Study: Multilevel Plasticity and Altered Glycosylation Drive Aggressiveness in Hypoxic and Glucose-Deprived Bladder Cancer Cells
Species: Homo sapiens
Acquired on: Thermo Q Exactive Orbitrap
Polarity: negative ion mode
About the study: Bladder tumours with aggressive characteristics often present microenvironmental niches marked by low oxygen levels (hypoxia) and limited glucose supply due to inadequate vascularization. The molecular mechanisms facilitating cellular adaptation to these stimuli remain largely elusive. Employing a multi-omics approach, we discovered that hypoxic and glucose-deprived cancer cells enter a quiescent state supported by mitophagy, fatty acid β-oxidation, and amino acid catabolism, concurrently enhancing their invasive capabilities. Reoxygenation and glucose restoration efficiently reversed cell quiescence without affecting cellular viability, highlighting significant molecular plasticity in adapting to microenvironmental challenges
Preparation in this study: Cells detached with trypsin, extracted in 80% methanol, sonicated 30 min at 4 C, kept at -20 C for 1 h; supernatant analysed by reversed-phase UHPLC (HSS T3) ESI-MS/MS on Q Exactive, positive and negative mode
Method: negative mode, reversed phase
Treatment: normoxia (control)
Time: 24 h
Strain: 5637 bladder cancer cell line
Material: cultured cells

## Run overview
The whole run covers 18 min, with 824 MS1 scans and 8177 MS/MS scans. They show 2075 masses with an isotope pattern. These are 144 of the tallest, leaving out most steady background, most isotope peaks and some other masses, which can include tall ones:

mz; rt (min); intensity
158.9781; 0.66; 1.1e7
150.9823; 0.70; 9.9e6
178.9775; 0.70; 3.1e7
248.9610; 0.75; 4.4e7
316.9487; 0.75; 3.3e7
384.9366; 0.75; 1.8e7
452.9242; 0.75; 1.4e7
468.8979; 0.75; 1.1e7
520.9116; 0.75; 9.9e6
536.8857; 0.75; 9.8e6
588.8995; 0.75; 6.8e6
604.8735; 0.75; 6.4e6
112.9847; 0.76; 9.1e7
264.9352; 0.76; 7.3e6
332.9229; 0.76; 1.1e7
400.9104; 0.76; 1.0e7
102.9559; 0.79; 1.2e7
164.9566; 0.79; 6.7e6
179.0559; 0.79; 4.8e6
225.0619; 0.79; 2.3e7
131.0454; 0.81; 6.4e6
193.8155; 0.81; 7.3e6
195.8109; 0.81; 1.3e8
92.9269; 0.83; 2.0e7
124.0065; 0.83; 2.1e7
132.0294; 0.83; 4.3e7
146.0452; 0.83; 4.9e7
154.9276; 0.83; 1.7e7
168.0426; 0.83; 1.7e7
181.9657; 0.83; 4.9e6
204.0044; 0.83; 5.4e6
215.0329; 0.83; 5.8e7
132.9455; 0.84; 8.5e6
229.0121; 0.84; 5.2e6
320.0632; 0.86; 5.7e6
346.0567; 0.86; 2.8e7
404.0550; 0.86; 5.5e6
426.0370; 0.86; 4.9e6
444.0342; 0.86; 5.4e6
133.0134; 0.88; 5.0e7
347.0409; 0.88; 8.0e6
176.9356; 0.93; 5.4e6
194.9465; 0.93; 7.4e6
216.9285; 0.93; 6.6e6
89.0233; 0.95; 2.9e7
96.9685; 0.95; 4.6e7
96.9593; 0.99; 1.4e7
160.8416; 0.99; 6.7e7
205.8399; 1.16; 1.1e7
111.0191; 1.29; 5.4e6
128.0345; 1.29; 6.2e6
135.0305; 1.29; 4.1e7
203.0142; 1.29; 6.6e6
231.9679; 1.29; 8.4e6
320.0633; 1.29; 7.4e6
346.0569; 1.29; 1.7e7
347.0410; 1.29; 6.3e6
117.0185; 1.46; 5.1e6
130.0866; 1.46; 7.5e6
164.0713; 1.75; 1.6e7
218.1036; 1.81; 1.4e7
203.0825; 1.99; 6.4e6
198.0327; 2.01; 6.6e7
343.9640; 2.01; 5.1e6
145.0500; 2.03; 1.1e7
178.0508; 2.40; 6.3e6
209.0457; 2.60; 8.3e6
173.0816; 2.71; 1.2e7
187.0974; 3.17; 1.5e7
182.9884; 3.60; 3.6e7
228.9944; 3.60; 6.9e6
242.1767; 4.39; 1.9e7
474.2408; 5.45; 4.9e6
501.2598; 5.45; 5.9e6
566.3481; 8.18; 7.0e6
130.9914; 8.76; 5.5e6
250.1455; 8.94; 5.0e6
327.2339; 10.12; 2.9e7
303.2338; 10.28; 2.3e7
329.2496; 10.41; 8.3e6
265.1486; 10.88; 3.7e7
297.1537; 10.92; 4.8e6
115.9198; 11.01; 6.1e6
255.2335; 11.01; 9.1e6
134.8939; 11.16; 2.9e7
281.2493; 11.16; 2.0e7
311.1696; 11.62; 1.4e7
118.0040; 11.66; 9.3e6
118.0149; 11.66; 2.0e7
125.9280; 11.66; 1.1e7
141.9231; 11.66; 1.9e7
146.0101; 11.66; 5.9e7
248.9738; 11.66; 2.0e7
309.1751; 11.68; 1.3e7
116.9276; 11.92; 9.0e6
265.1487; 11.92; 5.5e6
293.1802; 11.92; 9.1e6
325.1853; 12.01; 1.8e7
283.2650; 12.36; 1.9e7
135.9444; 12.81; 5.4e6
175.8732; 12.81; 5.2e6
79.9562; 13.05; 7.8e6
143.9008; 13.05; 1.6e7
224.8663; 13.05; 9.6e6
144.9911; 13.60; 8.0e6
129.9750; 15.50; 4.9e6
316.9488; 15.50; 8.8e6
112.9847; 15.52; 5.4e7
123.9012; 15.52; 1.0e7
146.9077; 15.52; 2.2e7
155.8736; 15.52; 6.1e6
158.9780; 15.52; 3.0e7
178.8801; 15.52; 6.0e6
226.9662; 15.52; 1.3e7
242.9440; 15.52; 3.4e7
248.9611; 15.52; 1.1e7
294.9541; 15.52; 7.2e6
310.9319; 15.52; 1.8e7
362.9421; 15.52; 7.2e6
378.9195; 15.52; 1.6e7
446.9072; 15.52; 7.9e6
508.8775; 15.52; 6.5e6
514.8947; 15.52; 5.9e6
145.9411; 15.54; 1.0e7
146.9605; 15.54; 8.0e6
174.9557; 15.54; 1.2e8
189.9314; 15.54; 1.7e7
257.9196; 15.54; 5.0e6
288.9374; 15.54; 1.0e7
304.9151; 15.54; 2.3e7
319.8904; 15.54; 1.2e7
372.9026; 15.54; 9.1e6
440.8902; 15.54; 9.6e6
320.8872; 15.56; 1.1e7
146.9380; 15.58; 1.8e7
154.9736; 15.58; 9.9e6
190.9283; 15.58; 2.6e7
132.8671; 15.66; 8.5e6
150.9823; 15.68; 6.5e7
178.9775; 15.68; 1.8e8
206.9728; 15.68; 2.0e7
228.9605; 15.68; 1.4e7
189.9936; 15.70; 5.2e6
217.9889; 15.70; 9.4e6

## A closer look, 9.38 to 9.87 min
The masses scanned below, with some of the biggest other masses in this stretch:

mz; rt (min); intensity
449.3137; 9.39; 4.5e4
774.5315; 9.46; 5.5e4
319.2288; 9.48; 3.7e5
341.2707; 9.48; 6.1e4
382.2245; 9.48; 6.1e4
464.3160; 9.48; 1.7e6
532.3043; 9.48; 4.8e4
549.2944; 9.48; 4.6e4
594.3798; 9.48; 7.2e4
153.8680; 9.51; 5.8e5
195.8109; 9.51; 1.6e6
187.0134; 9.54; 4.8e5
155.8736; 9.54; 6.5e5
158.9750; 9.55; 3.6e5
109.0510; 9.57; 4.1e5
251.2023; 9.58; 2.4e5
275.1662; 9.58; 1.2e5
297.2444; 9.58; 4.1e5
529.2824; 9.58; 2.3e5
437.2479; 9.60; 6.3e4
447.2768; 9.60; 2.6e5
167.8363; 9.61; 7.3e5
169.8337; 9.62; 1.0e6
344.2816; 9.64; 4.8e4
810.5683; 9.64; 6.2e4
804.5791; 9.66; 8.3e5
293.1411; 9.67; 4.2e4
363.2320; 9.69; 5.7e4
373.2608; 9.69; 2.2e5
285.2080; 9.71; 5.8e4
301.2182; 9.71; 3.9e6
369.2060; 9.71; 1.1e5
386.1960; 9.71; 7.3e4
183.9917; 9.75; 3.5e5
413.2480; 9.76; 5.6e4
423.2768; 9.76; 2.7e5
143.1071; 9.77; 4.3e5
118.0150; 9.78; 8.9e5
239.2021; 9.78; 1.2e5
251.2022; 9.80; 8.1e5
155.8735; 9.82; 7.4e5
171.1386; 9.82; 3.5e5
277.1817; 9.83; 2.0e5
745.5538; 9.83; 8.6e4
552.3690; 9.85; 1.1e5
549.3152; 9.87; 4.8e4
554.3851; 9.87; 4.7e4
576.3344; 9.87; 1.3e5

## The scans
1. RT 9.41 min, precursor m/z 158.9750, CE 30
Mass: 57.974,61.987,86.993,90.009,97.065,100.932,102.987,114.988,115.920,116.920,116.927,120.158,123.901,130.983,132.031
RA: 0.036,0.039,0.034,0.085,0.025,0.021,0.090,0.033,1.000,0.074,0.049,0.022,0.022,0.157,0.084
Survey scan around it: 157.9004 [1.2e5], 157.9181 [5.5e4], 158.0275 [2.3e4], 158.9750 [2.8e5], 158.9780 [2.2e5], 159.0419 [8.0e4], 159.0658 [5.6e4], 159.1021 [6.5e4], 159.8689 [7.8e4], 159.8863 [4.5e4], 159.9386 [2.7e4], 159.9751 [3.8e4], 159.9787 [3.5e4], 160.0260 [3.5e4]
Likely inorganic or metal-containing ion. Confidence 0.80. The spectrum may be mixed.

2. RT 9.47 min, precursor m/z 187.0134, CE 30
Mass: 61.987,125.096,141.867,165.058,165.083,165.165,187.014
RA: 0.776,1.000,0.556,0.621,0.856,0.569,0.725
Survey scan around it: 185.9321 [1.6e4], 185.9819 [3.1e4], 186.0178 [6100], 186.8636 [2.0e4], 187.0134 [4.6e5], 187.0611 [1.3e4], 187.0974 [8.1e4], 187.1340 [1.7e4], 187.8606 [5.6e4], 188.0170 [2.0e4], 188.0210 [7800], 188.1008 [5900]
Likely inorganic or metal-containing ion. This scan alone may not settle the call. Confidence 0.78.

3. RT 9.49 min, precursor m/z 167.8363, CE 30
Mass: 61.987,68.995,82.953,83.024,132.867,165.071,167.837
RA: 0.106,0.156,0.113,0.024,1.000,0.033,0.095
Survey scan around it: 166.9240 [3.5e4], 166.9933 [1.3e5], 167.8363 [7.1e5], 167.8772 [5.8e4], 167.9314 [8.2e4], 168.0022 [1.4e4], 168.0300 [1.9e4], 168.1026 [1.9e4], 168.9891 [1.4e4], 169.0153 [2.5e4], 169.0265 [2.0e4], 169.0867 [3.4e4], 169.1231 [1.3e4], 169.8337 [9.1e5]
Likely inorganic or metal-containing ion. Confidence 0.80.

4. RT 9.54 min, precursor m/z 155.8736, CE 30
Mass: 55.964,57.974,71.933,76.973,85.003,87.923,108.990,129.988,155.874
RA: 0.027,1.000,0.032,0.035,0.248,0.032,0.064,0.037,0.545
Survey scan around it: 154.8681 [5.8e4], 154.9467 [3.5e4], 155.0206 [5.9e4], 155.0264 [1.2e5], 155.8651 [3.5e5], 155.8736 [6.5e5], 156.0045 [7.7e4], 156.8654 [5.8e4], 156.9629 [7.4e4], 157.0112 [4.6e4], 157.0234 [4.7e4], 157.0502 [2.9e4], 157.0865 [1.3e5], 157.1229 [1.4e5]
Likely inorganic or metal-containing ion. This scan alone may not settle the call. Confidence 0.75.

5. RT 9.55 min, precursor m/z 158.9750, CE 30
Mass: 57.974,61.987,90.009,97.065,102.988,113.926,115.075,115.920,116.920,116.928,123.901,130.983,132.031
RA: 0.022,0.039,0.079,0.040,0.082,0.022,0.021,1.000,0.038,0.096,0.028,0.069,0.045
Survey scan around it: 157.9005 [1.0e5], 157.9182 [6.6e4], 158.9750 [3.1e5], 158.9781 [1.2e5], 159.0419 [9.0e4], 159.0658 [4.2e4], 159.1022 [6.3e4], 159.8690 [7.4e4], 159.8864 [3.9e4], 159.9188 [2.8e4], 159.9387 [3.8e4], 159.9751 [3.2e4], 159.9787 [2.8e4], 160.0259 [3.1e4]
Likely inorganic or metal-containing ion. Confidence 0.80. The spectrum may be mixed.

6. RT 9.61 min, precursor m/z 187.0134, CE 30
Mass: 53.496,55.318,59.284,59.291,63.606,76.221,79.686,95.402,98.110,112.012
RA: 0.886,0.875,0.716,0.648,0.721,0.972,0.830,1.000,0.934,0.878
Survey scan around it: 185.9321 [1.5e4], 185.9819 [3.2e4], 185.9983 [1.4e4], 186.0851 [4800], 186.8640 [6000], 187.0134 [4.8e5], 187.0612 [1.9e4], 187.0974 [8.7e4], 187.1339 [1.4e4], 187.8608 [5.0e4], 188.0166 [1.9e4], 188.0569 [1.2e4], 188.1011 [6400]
Likely inorganic or metal-containing ion. This scan alone may not settle the call. Confidence 0.78.

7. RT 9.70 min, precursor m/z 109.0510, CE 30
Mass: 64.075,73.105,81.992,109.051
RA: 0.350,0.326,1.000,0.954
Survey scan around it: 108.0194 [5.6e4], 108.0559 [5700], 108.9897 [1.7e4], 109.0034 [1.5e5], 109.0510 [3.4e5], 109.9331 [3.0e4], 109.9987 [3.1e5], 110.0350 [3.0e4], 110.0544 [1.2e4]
Tentative composition C3H9O4-. Much of the strong signal is not assigned to this ion.

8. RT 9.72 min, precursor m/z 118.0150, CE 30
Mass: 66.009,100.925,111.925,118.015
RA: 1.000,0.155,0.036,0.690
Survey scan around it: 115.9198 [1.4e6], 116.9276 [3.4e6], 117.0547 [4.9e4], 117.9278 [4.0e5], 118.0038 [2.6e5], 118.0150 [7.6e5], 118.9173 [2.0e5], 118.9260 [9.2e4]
Tentative composition C3H4NO4-.

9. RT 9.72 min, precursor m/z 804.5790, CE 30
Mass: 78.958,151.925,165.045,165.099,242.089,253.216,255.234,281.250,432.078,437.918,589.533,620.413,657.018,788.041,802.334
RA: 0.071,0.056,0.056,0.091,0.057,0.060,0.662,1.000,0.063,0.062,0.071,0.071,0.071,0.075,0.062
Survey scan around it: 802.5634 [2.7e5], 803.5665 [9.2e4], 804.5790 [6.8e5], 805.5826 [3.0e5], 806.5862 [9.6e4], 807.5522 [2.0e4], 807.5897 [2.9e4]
The ion is C43H83NO10P-. This scan alone may not settle the call.

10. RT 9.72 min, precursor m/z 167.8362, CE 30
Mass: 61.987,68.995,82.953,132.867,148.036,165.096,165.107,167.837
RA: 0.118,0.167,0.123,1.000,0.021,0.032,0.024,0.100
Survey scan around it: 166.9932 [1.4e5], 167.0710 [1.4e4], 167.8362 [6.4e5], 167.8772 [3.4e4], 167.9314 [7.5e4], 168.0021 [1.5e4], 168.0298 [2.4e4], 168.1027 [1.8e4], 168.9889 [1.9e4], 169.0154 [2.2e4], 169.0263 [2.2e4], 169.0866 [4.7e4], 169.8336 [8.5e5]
Likely inorganic or metal-containing ion. Confidence 0.80.

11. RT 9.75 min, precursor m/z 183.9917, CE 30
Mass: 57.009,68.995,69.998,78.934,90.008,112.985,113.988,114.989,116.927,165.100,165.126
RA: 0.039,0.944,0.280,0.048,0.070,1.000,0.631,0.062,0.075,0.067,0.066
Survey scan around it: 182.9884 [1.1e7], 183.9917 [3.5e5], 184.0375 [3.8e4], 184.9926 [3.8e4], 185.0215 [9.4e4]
The ion is C3HF6O2-. Confidence 0.95. Class: Organooxygen compounds. What was isolated is the M+1 isotope of that ion.

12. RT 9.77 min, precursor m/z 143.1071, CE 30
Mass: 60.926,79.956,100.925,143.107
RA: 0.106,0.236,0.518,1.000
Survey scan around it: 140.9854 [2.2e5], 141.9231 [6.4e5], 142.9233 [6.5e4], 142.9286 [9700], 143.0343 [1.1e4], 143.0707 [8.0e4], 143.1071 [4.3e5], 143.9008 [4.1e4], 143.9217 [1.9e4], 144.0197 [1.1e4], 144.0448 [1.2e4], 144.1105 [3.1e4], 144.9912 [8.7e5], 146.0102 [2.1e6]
Likely inorganic or metal-containing ion. This scan alone may not settle the call. Confidence 0.78.

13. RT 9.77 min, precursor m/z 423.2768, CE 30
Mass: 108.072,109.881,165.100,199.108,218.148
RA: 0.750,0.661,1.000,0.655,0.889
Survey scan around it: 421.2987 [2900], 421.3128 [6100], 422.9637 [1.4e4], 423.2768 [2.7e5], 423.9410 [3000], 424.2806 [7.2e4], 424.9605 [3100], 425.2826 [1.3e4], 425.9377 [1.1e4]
Tentative composition C24H39O6-. Much of the strong signal is not assigned to this ion.

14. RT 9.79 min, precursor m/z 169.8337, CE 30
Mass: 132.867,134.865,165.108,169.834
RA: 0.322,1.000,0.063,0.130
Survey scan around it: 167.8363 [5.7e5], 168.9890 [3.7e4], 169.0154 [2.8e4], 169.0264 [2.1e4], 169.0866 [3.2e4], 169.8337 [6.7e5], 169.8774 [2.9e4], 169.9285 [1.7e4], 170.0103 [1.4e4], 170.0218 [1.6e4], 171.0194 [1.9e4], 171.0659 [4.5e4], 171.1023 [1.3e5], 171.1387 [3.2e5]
Likely inorganic or metal-containing ion. This scan alone may not settle the call. Confidence 0.78.

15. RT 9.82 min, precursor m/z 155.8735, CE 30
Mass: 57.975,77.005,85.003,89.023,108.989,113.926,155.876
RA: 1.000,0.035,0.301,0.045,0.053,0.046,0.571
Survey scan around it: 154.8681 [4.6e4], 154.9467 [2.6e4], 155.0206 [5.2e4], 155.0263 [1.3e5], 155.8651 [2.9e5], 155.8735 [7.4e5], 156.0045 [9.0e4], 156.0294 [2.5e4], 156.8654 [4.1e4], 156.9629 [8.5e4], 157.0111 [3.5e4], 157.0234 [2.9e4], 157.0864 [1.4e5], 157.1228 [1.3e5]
Likely inorganic or metal-containing ion. This scan alone may not settle the call. Confidence 0.68.

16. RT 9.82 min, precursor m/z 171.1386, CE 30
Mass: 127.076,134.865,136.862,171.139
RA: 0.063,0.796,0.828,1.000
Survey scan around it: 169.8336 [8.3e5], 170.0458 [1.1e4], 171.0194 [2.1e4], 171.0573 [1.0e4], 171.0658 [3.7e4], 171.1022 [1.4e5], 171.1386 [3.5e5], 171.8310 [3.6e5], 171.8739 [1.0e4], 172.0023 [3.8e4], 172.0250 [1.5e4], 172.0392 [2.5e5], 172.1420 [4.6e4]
Likely inorganic or metal-containing ion. Confidence 0.80. The spectrum may be mixed.

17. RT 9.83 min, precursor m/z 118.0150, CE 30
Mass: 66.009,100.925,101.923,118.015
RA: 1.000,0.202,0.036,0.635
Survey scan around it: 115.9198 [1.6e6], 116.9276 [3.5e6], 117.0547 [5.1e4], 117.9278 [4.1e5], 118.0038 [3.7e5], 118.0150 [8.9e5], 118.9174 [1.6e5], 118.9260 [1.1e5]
Tentative composition C3H4NO4-. This scan alone may not settle the call. The spectrum may be mixed.

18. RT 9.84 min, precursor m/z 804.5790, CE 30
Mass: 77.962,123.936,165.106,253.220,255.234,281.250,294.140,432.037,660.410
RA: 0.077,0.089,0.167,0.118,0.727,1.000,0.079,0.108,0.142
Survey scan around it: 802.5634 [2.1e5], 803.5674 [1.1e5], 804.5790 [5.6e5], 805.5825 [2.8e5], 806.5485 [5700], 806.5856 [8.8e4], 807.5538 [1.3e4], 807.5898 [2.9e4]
The ion is C43H83NO10P-. This scan alone may not settle the call.

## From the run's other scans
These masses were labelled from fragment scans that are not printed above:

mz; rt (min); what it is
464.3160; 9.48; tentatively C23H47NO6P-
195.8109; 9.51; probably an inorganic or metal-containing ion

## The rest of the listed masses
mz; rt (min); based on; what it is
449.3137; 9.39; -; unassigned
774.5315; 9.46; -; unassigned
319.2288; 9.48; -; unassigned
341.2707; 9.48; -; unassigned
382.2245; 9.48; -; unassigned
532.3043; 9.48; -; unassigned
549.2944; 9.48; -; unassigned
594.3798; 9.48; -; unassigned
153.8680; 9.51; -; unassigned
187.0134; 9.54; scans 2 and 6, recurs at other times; probably an inorganic or metal-containing ion (perhaps background, or a peak's tail)
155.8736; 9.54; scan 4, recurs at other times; probably an inorganic or metal-containing ion (perhaps background, or a peak's tail)
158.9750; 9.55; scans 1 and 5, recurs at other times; probably an inorganic or metal-containing ion (perhaps background, or a peak's tail)
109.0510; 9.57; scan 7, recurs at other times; tentatively C3H9O4- (the spectrum may be mixed) (perhaps background, or a peak's tail)
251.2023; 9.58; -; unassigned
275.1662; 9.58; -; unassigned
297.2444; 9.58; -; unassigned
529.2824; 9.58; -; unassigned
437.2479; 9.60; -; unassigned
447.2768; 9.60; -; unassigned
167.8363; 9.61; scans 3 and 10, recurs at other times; probably an inorganic or metal-containing ion (perhaps background, or a peak's tail)
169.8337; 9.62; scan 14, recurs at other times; probably an inorganic or metal-containing ion (perhaps background, or a peak's tail)
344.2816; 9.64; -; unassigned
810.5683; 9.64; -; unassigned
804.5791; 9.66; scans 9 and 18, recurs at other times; probably C43H83NO10P- (perhaps background, or a peak's tail)
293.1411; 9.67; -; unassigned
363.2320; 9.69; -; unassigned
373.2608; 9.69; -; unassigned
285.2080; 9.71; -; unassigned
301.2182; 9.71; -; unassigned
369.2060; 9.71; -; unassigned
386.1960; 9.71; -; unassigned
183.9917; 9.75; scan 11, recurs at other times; perhaps an isotope peak of C3HF6O2- (perhaps background, or a peak's tail)
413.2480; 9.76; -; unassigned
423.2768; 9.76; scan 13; tentatively C24H39O6- (the spectrum may be mixed)
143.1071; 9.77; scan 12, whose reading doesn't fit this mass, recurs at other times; unassigned (perhaps background, or a peak's tail)
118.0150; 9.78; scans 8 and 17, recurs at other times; tentatively C3H4NO4- (perhaps background, or a peak's tail)
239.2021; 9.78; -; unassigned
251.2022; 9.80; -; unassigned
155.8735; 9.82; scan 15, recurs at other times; probably an inorganic or metal-containing ion (perhaps background, or a peak's tail)
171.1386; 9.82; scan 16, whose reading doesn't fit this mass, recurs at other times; unassigned (perhaps background, or a peak's tail)
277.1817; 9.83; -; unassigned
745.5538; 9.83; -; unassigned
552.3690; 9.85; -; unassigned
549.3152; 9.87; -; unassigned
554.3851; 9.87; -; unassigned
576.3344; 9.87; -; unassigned